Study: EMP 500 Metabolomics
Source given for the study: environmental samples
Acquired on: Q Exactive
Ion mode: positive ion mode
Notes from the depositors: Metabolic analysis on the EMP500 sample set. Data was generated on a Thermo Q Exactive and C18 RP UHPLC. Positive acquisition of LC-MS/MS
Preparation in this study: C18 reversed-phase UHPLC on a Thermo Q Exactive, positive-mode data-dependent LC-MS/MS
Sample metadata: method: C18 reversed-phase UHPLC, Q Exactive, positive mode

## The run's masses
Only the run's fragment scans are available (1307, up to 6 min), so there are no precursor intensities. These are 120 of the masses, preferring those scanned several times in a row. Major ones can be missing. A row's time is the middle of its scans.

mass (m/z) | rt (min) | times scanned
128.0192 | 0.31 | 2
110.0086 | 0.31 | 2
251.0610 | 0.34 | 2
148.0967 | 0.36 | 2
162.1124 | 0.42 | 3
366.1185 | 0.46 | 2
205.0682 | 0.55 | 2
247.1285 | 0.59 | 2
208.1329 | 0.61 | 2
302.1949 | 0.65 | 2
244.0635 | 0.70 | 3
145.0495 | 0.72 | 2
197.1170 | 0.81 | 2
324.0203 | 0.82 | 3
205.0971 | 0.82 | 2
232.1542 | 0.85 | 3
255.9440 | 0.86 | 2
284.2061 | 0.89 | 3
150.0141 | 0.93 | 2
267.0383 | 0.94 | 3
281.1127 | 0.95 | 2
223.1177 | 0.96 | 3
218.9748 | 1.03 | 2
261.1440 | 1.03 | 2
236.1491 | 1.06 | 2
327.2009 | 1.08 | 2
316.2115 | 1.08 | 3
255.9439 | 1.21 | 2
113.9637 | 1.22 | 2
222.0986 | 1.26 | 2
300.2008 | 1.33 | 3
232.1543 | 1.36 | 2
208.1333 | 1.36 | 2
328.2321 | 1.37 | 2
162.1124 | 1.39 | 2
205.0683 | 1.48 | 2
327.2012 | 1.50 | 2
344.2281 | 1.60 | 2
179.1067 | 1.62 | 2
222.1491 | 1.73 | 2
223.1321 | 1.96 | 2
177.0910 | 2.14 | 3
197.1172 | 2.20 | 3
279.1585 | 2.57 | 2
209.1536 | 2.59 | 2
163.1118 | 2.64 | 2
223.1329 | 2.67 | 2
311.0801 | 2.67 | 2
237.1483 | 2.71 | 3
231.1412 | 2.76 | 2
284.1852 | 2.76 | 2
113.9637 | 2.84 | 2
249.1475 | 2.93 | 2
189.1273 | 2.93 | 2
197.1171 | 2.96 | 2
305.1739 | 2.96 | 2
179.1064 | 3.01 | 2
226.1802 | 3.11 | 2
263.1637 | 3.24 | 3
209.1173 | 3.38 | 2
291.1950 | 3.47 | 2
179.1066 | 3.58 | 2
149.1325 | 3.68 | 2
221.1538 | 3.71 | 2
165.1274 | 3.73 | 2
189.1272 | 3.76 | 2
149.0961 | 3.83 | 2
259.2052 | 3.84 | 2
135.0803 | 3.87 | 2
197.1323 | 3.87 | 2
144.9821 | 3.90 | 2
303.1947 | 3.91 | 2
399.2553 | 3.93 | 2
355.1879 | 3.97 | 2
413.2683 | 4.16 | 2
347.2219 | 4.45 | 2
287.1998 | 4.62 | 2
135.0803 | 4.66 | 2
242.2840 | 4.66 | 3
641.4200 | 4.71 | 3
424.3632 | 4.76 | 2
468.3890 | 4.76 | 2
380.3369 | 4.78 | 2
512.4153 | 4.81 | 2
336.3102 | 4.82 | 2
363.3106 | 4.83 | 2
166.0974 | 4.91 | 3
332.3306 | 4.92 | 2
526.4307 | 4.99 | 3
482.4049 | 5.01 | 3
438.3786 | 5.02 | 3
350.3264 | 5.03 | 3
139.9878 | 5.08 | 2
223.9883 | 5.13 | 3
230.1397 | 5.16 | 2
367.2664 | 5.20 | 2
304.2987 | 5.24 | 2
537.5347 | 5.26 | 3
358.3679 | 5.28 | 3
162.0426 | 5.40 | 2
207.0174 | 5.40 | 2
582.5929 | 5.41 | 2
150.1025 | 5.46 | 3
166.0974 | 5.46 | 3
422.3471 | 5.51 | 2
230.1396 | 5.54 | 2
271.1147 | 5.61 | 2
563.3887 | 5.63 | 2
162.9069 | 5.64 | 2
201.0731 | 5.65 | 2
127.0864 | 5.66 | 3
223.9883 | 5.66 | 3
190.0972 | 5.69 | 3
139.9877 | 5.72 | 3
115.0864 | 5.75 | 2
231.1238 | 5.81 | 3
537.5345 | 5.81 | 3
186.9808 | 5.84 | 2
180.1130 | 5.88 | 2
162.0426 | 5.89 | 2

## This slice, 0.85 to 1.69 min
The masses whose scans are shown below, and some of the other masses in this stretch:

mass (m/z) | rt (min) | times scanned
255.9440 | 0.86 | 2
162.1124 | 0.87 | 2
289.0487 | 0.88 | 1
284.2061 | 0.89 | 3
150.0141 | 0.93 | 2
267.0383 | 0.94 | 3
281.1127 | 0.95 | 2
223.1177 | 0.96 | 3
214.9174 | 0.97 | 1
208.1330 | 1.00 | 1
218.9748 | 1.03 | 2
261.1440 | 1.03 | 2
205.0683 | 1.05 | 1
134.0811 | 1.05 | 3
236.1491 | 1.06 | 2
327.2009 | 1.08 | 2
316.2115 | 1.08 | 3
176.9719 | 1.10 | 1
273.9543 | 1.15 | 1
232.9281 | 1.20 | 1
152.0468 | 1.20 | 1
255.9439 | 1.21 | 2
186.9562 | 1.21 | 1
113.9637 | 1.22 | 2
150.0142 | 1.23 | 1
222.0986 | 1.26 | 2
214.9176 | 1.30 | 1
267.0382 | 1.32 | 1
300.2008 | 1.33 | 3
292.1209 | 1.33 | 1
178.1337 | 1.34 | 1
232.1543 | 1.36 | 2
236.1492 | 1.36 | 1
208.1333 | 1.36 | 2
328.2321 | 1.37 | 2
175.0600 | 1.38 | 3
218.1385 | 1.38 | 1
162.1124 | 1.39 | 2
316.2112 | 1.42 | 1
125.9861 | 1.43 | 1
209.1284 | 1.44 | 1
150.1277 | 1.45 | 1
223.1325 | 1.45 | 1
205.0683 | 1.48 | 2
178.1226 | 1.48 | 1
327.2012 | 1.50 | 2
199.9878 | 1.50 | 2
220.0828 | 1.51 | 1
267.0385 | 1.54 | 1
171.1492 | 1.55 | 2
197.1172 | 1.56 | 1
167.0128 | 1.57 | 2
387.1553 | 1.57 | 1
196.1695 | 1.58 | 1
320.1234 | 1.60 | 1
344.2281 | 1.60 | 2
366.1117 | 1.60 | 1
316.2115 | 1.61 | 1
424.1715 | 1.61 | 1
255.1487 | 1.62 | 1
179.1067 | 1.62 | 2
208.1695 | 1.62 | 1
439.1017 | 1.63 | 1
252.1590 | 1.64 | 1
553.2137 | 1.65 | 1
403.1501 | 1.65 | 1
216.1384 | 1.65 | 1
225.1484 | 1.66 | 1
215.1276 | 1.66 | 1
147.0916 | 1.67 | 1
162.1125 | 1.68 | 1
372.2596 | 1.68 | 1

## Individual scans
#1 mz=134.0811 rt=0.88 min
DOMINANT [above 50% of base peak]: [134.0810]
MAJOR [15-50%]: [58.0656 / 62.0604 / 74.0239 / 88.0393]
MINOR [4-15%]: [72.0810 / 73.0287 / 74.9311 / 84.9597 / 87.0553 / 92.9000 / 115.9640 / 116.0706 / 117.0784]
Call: Composition C5H12NO3+; not identified further.
Assigned peaks: 134.0810 = C5H12NO3+ (precursor); 116.0706 = C5H10NO2+ (loss of H2O); 88.0393 = C3H6NO2+ (loss of C2H6O); 74.0239 = C2H4NO2+ (loss of C3H8O); 73.0287 = C3H5O2+ (loss of C2H7NO); 72.0810 = C4H10N+ (loss of CH2O3); 62.0604 = C2H8NO+ (loss of C3H4O2); 58.0656 = C3H8N+ (loss of C2H4O3)

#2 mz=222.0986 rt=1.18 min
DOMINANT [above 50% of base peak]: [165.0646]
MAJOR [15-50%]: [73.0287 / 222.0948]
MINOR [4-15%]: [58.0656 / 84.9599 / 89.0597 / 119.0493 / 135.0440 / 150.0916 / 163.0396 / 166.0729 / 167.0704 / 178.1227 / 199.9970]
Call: Composition C9H12N5O2+; not identified further. Class: Pteridines and derivatives.
Assigned peaks: 166.0729 = C6H8N5O+ (loss of C3H4O); 165.0646 = C6H7N5O+•; 73.0287 = C3H5O2+; 58.0656 = C3H8N+

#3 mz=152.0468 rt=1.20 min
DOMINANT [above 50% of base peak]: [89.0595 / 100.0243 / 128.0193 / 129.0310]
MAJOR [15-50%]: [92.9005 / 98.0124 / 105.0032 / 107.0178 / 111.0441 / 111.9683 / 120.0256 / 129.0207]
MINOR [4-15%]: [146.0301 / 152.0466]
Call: Low-mass fragments fit 89.0595 C4H9O2+.

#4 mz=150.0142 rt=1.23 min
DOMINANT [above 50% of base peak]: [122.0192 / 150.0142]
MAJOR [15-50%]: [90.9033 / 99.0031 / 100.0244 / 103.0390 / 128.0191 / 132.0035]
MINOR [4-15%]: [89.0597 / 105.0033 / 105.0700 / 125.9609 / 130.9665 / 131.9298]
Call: Mass differences fit H2O to 132.0035, CO to 122.0192.

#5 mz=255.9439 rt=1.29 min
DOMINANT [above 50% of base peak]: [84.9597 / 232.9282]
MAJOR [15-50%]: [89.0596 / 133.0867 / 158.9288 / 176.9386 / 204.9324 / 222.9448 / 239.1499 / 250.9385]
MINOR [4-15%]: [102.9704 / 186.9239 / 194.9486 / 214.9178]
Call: Likely inorganic or metal-containing ion.

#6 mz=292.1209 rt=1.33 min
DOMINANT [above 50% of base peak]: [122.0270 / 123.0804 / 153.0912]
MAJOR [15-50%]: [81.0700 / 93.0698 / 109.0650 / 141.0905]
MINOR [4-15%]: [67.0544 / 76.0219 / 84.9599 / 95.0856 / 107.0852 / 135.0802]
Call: Best ion formula, uncertain: C12H22NO5S+.
Assigned peaks: 153.0912 = C9H13O2+; 141.0905 = C8H13O2+; 135.0802 = C9H11O+; 123.0804 = C8H11O+; 122.0270 = C3H8NO2S+; 109.0650 = C7H9O+; 107.0852 = C8H11+; 95.0856 = C7H11+; 93.0698 = C7H9+; 81.0700 = C6H9+; 76.0219 = C2H6NS+; 67.0544 = C5H7+

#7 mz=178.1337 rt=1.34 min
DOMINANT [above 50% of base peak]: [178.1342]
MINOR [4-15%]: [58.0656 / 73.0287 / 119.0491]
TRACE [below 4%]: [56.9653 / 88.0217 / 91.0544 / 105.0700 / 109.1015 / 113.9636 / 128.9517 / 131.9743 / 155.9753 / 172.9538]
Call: Best ion formula, uncertain: C10H16N3+. The call may need more than this one scan.

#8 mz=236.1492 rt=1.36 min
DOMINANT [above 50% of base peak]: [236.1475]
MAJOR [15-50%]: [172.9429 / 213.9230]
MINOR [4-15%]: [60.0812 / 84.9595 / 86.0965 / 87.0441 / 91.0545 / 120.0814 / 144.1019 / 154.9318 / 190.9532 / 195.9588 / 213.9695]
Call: Low-mass fragments fit 120.0814 C8H10N+, 87.0441 C4H7O2+, 86.0965 C5H12N+, 60.0812 C3H10N+.

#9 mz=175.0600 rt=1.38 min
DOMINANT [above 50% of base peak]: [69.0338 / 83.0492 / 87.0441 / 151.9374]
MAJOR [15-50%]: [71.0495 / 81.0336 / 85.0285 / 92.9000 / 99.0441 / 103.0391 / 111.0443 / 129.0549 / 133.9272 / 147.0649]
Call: Likely formula C7H10O5 ([M+H]+, ion C7H11O5+).
Assigned peaks: 147.0649 = C6H11O4+ (loss of CO); 129.0549 = C6H9O3+ (loss of CH2O2); 111.0443 = C6H7O2+ (loss of CH2O2 + H2O); 103.0391 = C4H7O3+ (loss of C3H4O2); 99.0441 = C5H7O2+ (loss of C2H4O3); 87.0441 = C4H7O2+ (loss of C3H4O3); 85.0285 = C4H5O2+ (loss of C3H6O3); 83.0492 = C5H7O+ (loss of C2H4O4); 81.0336 = C5H5O+ (loss of C2H6O4); 71.0495 = C4H7O+; 69.0338 = C4H5O+
Chance of each structure: O=COC1COC2C(O)COC12 as [M+H]+: 41%; [2-(3,4-dihydroxyoxolan-2-yl)-2-hydroxyethyl] formate, O=COCC(O)C1OCC(O)C1O as [M+H-H2O]+: 6%; 3,5,10,11-tetraoxatricyclo[6.2.1.02,6]undecan-7-ol, OC1C2COC(O2)C2OCOC12 as [M+H]+: 6%; none of these: 47%

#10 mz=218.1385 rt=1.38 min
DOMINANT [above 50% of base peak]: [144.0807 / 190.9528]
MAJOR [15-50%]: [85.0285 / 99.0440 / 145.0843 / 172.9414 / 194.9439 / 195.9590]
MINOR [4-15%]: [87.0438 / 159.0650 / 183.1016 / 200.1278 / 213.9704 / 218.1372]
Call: Likely formula C10H16O4 ([M+NH4]+, ion C10H20NO4+).

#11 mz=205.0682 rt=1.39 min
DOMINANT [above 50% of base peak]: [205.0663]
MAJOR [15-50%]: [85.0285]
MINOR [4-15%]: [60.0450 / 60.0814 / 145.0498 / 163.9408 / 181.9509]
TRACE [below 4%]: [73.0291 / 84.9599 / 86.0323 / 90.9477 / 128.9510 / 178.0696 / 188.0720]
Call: Low-mass fragments fit 60.0450 C2H6NO+.

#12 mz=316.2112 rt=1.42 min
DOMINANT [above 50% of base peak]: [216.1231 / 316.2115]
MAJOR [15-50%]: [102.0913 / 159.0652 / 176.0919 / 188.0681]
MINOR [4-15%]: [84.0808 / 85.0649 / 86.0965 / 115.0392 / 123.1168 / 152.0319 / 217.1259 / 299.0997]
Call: [M+H]+ of C16H29NO5; best candidate, uncertain: COC(=O)CCC(=O)OCCN1C(C)(C)CC(O)CC1(C)C.
Assigned peaks: 316.2115 = C16H30NO5+ (precursor); 216.1231 = C10H18NO4+; 176.0919 = C7H14NO4+; 159.0652 = C7H11O4+; 123.1168 = C9H15+; 115.0392 = C5H7O3+; 102.0913 = C5H12NO+; 86.0965 = C5H12N+; 85.0649 = C5H9O+; 84.0808 = C5H10N+
Chance of each structure for C16H29NO5 [M+H]+: COC(=O)CCC(=O)OCCN1C(C)(C)CC(O)CC1(C)C: 62%; C=C(CC(=O)OC)OOCCN1C(C)(C)CC(O)CC1(C)C: 6%; COC(=O)CCC(=O)OCCN1C(C)(C)CCC(O)C1(C)C: 3%; none of these: 29%

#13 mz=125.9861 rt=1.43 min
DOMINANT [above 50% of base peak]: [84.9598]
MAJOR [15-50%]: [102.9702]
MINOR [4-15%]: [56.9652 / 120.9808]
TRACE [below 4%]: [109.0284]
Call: Probably not a sample metabolite as such: calcium adduct ion, CaC3H4NO2+.

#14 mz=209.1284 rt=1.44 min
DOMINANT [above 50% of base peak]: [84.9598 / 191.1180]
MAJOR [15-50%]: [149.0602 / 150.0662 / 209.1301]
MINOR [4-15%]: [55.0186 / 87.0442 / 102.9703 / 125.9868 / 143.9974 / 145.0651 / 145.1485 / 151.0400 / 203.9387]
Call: Composition C11H17N2O2+; not identified further.
Assigned peaks: 209.1301 = C11H17N2O2+ (precursor); 191.1180 = C11H15N2O+ (loss of H2O); 149.0602 = C9H9O2+ (loss of C2H8N2); 145.0651 = C10H9O+; 87.0442 = C4H7O2+; 55.0186 = C3H3O+

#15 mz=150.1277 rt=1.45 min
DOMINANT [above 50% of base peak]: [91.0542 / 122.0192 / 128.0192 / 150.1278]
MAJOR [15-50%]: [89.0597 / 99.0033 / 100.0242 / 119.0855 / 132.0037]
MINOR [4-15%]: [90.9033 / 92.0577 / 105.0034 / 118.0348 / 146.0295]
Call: Composition C10H16N+; not identified further.

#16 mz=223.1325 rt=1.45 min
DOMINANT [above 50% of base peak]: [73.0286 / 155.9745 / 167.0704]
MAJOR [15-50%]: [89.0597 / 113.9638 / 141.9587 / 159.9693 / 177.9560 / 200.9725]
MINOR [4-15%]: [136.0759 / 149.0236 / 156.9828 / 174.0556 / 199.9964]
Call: Best ion formula, uncertain: C13H19O3+. Much of the strong signal is not assigned to this ion.

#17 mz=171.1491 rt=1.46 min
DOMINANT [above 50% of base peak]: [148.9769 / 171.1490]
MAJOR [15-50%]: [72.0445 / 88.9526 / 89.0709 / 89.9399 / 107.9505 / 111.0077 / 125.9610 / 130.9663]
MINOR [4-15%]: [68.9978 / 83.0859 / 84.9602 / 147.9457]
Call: Best ion formula, uncertain: C9H19N2O+. Much of the strong signal is not assigned to this ion.

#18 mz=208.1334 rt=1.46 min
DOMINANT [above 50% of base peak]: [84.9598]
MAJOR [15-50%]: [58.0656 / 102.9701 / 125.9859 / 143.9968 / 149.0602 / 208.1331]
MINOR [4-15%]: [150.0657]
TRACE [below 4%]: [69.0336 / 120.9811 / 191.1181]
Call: Best ion formula, uncertain: C12H18NO2+. Much of the strong signal is not assigned to this ion.

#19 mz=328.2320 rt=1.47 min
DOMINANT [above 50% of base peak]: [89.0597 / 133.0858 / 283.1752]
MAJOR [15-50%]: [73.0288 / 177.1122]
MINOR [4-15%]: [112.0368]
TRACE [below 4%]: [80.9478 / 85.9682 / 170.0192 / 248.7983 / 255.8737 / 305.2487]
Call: Likely formula C14H30O7 ([M+NH4]+, ion C14H34NO7+). Class: Organooxygen compounds.
Assigned peaks: 283.1752 = C12H27O7+ (loss of C2H7N); 177.1122 = C8H17O4+; 133.0858 = C6H13O3+; 89.0597 = C4H9O2+; 73.0288 = C3H5O2+
Chance of each structure for C14H30O7 [M+NH4]+: CCOCCOCCOCCOCCOCCOCCO: 57%; none of these: 43%

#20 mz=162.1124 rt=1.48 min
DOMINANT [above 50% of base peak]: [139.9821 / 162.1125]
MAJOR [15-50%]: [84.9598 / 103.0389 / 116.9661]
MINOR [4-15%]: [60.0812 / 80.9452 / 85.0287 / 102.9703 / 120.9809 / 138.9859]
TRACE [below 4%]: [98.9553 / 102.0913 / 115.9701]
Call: Composition C7H16NO3+; not identified further. Much of the strong signal is not assigned to this ion.

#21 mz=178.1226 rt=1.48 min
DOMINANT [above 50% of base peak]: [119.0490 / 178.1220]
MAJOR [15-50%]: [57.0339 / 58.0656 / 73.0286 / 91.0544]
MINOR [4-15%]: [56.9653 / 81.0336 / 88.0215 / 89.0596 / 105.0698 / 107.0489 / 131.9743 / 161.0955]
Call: Best ion formula, uncertain: C11H16NO+.
Assigned peaks: 178.1220 = C11H16NO+ (precursor); 161.0955 = C11H13O+ (loss of NH3); 119.0490 = C8H7O+ (loss of C3H9N); 107.0489 = C7H7O+ (loss of C4H9N); 105.0698 = C8H9+ (loss of C3H7NO); 91.0544 = C7H7+ (loss of C4H9NO); 81.0336 = C5H5O+ (loss of C6H11N); 58.0656 = C3H8N+; 57.0339 = C3H5O+
Chance of each structure for C11H16NO [M]+: trimethyl(phenacyl)azanium, C[N+](C)(C)CC(=O)c1ccccc1: 13%; (2-formylphenyl)methyl-trimethylazanium, C[N+](C)(C)Cc1ccccc1C=O: 13%; (3-formylphenyl)methyl-trimethylazanium, C[N+](C)(C)Cc1cccc(C=O)c1: 5%; (4-formylphenyl)methyl-trimethylazanium, C[N+](C)(C)Cc1ccc(C=O)cc1: 5%; none of these: 64%

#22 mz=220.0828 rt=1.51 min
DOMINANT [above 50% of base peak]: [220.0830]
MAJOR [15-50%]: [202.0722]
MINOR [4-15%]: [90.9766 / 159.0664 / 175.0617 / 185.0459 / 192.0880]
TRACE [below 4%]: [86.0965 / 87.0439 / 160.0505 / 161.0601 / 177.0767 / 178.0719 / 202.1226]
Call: Tentatively 2-amino-6-propanoyl-3H-pteridin-4-one, CCC(=O)c1cnc2nc(N)[nH]c(=O)c2n1 or a related isomer (C9H9N5O2, [M+H]+).
Assigned peaks: 220.0830 = C9H10N5O2+ (precursor); 202.0722 = C9H8N5O+ (loss of H2O); 192.0880 = C8H10N5O+ (loss of CO); 185.0459 = C9H5N4O+ (loss of H2O + NH3); 178.0719 = C7H8N5O+ (loss of C2H2O); 177.0767 = C8H9N4O+ (loss of HNCO); 175.0617 = C8H7N4O+ (loss of CH3NO); 160.0505 = C8H6N3O+ (loss of CH4N2O); 159.0664 = C8H7N4+ (loss of CH3NO2); 87.0439 = C4H7O2+
Chance of each structure for C9H9N5O2 [M+H]+: 2-amino-6-propanoyl-3H-pteridin-4-one, CCC(=O)c1cnc2nc(N)[nH]c(=O)c2n1: 11%; none of these: 89%

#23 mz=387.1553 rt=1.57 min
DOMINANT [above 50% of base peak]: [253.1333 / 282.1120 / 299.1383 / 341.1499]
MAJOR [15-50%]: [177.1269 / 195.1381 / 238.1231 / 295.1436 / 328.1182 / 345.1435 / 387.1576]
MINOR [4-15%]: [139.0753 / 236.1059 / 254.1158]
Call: Likely formula C20H22N2O6 ([M+H]+, ion C20H23N2O6+). Class: Carboxylic acids and derivatives.
Assigned peaks: 387.1576 = C20H23N2O6+ (precursor); 345.1435 = C18H21N2O5+ (loss of C2H2O); 341.1499 = C19H21N2O4+ (loss of CH2O2); 328.1182 = C18H18NO5+ (loss of C2H5NO); 299.1383 = C17H19N2O3+ (loss of C3H4O3); 295.1436 = C18H19N2O2+ (loss of C2H4O4); 282.1120 = C17H16NO3+; 254.1158 = C13H18O5+•; 253.1333 = C16H17N2O+; 238.1231 = C16H16NO+; 236.1059 = C16H14NO+; 195.1381 = C12H19O2+; 177.1269 = C12H17O+; 139.0753 = C8H11O2+

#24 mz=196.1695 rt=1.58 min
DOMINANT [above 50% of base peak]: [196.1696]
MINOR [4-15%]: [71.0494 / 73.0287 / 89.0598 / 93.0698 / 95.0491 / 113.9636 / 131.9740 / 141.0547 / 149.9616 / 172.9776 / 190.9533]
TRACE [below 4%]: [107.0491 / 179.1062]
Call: Composition C12H22NO+; not identified further.

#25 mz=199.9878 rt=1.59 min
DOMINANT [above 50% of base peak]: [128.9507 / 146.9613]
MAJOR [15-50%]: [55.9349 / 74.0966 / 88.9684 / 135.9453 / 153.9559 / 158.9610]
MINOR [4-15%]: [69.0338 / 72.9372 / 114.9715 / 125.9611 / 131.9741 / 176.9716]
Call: Likely inorganic or metal-containing ion.

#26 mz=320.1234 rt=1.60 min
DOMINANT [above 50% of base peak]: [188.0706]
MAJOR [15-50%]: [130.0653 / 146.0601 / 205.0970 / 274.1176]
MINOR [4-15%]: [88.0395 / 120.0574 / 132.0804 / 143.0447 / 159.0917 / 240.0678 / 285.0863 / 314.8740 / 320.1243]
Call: Tentatively aspartyltryptophan, NC(CC(=O)O)C(=O)NC(Cc1c[nH]c2ccccc12)C(=O)O or a related isomer (C15H17N3O5, [M+H]+). Class: Carboxylic acids and derivatives.
Assigned peaks: 320.1243 = C15H18N3O5+ (precursor); 285.0863 = C15H13N2O4+ (loss of H2O + NH3); 274.1176 = C14H16N3O3+ (loss of CH2O2); 205.0970 = C11H13N2O2+; 188.0706 = C11H10NO2+; 159.0917 = C10H11N2+; 146.0601 = C9H8NO+; 143.0447 = C5H7N2O3+; 132.0804 = C9H10N+; 130.0653 = C9H8N+; 88.0395 = C3H6NO2+

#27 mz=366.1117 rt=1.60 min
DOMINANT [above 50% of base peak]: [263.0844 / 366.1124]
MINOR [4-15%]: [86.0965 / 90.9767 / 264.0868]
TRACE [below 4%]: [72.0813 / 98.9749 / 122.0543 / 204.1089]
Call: Likely formula C16H19N3O5S ([M+H]+, ion C16H20N3O5S+). Class: Carboxylic acids and derivatives. A better scan would help confirm this.
Assigned peaks: 366.1124 = C16H20N3O5S+ (precursor); 263.0844 = C13H15N2O2S+; 98.9749 = H3O4S+; 86.0965 = C5H12N+; 72.0813 = C4H10N+

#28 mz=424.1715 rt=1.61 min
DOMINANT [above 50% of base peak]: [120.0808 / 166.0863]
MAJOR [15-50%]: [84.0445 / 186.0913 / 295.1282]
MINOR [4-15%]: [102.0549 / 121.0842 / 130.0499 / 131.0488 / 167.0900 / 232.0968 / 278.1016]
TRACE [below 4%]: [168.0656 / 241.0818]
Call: Likely formula C19H25N3O8 ([M+H]+, ion C19H26N3O8+). Class: Carboxylic acids and derivatives.
Assigned peaks: 295.1282 = C14H19N2O5+; 278.1016 = C14H16NO5+; 232.0968 = C13H14NO3+; 186.0913 = C12H12NO+; 166.0863 = C9H12NO2+; 131.0488 = C9H7O+; 130.0499 = C5H8NO3+; 120.0808 = C8H10N+; 102.0549 = C4H8NO2+; 84.0445 = C4H6NO+
Chance of each structure for C19H25N3O8 [M+H]+: NC(CCC(=O)NC(CCC(=O)NC(Cc1ccccc1)C(=O)O)C(=O)O)C(=O)O (in silico): 17%; NC(CCC(=O)NC(CCC(=O)O)C(=O)NC(Cc1ccccc1)C(=O)O)C(=O)O (in silico): 3%; none of these: 80%

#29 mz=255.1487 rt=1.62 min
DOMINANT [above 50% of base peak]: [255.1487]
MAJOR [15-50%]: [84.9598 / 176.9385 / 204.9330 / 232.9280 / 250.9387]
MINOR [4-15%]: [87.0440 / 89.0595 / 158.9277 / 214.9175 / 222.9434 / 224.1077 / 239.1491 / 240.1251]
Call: Low-mass fragments fit 89.0595 C4H9O2+.

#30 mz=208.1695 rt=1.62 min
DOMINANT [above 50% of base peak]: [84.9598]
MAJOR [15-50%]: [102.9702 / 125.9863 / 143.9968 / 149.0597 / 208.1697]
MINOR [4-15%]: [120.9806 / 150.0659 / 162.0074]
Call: Best ion formula, uncertain: C13H22NO+. The call may need more than this one scan. Much of the strong signal is not assigned to this ion.

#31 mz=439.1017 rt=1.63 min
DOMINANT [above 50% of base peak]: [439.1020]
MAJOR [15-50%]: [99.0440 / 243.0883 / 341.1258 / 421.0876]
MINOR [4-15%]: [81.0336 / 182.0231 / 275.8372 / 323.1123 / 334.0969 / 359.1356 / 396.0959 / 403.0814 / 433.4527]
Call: Likely formula C17H19N4O8P ([M+H]+, ion C17H20N4O8P+). Class: Pteridines and derivatives.
Assigned peaks: 439.1020 = C17H20N4O8P+ (precursor); 403.0814 = C17H16N4O6P+ (loss of 2 H2O); 396.0959 = C16H19N3O7P+ (loss of HNCO); 359.1356 = C17H19N4O5+ (loss of HPO3); 341.1258 = C17H17N4O4+ (loss of H3PO4); 334.0969 = C15H17N3O4P+; 99.0440 = C5H7O2+; 81.0336 = C5H5O+
Chance of each structure: Cc1cc2nc3c(O)nc(=O)nc-3n(CC(O)C(O)C3COP(=O)(O)O3)c2cc1C as [M+H]+: 14%; flavin mononucleotide, Cc1cc2nc3c(O)nc(=O)nc-3n(CC(O)C(O)C(O)COP(=O)(O)O)c2cc1C as [M+H-H2O]+: 4%; Cc1cc2nc3c(=O)[nH]c(=O)nc-3n(CC(O)C3OP(=O)(O)OCC3O)c2cc1C as [M+H]+ (in silico): 3%; none of these: 79%

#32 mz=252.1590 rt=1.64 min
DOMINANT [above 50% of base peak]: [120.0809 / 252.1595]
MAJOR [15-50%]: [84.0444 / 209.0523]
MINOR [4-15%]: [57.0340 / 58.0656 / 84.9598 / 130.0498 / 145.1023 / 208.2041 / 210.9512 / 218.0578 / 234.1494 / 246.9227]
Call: Best ion formula, uncertain: C14H22NO3+.
Assigned peaks: 252.1595 = C14H22NO3+ (precursor); 234.1494 = C14H20NO2+ (loss of H2O); 130.0498 = C5H8NO3+; 120.0809 = C8H10N+; 84.0444 = C4H6NO+; 58.0656 = C3H8N+; 57.0340 = C3H5O+

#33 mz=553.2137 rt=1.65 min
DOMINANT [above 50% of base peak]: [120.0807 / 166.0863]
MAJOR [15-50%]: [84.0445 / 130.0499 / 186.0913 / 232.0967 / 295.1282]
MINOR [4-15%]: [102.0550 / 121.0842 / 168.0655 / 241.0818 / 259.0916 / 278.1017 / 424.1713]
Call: Likely formula C24H32N4O11 ([M+H]+, ion C24H33N4O11+). Class: Carboxylic acids and derivatives.
Assigned peaks: 424.1713 = C19H26N3O8+; 295.1282 = C14H19N2O5+; 278.1017 = C14H16NO5+; 259.0916 = C10H15N2O6+; 241.0818 = C10H13N2O5+; 232.0967 = C13H14NO3+; 186.0913 = C12H12NO+; 168.0655 = C8H10NO3+; 166.0863 = C9H12NO2+; 130.0499 = C5H8NO3+; 120.0807 = C8H10N+; 102.0550 = C4H8NO2+; 84.0445 = C4H6NO+
Chance of each structure for C24H32N4O11 [M+H]+: NC(CCC(=O)NC(CCC(=O)NC(CCC(=O)NC(Cc1ccccc1)C(=O)O)C(=O)O)C(=O)O)C(=O)O (in silico): 16%; none of these: 84%

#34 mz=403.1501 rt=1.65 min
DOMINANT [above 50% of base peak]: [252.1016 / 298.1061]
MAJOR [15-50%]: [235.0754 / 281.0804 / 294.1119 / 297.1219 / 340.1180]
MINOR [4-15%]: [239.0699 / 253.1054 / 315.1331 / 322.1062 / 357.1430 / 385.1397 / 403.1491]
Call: Best ion formula, uncertain: C20H23N2O7+.
Assigned peaks: 403.1491 = C20H23N2O7+ (precursor); 385.1397 = C20H21N2O6+ (loss of H2O); 357.1430 = C19H21N2O5+ (loss of CH2O2); 340.1180 = C19H18NO5+ (loss of CH5NO2); 322.1062 = C19H16NO4+; 315.1331 = C17H19N2O4+ (loss of C3H4O3); 298.1061 = C17H16NO4+; 297.1219 = C17H17N2O3+; 294.1119 = C18H16NO3+; 281.0804 = C17H13O4+; 252.1016 = C16H14NO2+; 239.0699 = C15H11O3+; 235.0754 = C16H11O2+
Chance of each structure for C20H22N2O7 [M+H]+: CC(=O)NC(Cc1ccc(O)c(-c2cc(CC(N)C(=O)O)ccc2O)c1)C(=O)O (in silico): 12%; none of these: 88%

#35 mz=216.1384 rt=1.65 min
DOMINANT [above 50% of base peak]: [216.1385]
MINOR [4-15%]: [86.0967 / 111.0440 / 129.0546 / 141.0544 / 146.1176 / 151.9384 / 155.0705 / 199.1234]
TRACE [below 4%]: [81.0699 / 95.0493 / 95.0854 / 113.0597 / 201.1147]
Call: Low-mass fragments fit 95.0854 C7H11+, 95.0493 C6H7O+, 81.0699 C6H9+.

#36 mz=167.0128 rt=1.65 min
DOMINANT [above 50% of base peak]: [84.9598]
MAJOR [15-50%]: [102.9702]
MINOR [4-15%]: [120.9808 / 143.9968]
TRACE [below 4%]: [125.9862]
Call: Likely inorganic or metal-containing ion.

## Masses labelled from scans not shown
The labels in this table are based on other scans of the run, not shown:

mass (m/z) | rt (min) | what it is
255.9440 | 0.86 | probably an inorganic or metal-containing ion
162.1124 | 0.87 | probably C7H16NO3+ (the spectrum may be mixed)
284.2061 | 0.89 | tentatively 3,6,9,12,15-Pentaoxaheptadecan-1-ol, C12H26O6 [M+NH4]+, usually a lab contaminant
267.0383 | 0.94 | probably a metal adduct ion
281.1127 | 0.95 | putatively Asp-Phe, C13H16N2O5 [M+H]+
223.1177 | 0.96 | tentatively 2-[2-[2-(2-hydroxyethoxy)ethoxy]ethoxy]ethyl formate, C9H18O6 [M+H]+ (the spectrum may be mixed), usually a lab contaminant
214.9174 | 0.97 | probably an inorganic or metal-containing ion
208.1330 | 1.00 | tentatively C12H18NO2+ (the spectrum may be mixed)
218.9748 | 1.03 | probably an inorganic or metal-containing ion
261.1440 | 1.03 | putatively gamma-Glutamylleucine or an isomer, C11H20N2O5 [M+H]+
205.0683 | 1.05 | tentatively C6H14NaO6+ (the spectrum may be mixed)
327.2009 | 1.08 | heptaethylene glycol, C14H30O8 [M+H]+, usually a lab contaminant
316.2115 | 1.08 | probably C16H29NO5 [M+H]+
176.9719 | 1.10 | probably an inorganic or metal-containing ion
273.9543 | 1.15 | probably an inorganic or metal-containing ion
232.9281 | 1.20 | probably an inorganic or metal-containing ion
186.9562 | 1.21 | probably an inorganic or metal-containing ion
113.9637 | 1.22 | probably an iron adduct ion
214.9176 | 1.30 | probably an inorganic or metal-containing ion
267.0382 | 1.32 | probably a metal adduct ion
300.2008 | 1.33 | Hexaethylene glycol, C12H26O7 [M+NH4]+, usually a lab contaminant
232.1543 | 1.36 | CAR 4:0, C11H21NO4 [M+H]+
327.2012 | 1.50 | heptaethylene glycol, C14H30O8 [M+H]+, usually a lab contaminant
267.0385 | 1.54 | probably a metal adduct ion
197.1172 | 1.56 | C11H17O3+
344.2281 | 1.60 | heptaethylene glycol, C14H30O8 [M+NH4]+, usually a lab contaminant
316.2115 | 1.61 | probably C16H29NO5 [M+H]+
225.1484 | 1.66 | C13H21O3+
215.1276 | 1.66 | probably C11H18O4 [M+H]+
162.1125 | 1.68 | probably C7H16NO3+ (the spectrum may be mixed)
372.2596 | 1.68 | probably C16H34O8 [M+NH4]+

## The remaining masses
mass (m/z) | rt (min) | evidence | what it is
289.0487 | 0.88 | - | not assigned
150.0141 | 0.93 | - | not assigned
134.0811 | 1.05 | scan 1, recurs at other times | C5H12NO3+ (perhaps background, or a peak's tail)
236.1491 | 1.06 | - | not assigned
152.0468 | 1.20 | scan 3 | not assigned
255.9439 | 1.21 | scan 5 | probably an inorganic or metal-containing ion
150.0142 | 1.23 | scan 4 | not assigned
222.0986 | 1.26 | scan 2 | C9H12N5O2+
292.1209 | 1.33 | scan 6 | tentatively C12H22NO5S+
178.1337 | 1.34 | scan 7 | tentatively C10H16N3+
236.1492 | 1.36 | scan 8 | not assigned
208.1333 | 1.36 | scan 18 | tentatively C12H18NO2+ (the spectrum may be mixed)
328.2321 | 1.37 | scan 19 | probably C14H30O7 [M+NH4]+
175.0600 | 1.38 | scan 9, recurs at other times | probably C7H10O5 [M+H]+ (perhaps background, or a peak's tail)
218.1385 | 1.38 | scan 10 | probably C10H16O4 [M+NH4]+
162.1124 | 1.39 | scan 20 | probably C7H16NO3+ (the spectrum may be mixed)
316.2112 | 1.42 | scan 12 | tentatively COC(=O)CCC(=O)OCCN1C(C)(C)CC(O)CC1(C)C, C16H29NO5 [M+H]+, usually a lab contaminant
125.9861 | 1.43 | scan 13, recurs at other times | probably a calcium adduct ion (perhaps background, or a peak's tail)
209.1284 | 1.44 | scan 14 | C11H17N2O2+
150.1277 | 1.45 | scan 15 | probably C10H16N+
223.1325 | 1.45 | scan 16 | tentatively C13H19O3+ (the spectrum may be mixed)
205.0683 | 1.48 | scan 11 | not assigned
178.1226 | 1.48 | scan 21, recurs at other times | tentatively C11H16NO+ (perhaps background, or a peak's tail)
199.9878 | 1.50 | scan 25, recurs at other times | probably an inorganic or metal-containing ion (perhaps background, or a peak's tail)
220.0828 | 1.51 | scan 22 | tentatively 2-amino-6-propanoyl-3H-pteridin-4-one or an isomer, C9H9N5O2 [M+H]+
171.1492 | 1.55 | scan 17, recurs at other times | tentatively C9H19N2O+ (the spectrum may be mixed) (perhaps background, or a peak's tail)
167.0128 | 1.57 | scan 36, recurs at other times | probably an inorganic or metal-containing ion (perhaps background, or a peak's tail)
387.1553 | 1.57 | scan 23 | probably C20H22N2O6 [M+H]+
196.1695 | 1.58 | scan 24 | probably C12H22NO+
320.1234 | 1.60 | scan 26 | tentatively aspartyltryptophan or an isomer, C15H17N3O5 [M+H]+
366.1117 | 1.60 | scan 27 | probably C16H19N3O5S [M+H]+
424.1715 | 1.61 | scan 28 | probably C19H25N3O8 [M+H]+
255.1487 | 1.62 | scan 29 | not assigned
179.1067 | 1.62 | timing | probably [M+H-2H2O]+ of the molecule that gives 215.1276 (C11H18O4)
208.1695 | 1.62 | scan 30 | tentatively C13H22NO+ (the spectrum may be mixed)
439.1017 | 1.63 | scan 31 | probably C17H19N4O8P [M+H]+
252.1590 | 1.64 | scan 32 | tentatively C14H22NO3+
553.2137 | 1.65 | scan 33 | probably C24H32N4O11 [M+H]+
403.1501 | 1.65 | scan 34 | tentatively C20H23N2O7+
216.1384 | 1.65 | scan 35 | not assigned
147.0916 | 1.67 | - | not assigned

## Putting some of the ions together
- At 1.66 min, 2 masses probably come from one molecule, C11H18O4: 215.1276 [M+H]+ and 179.1067 [M+H-2H2O]+.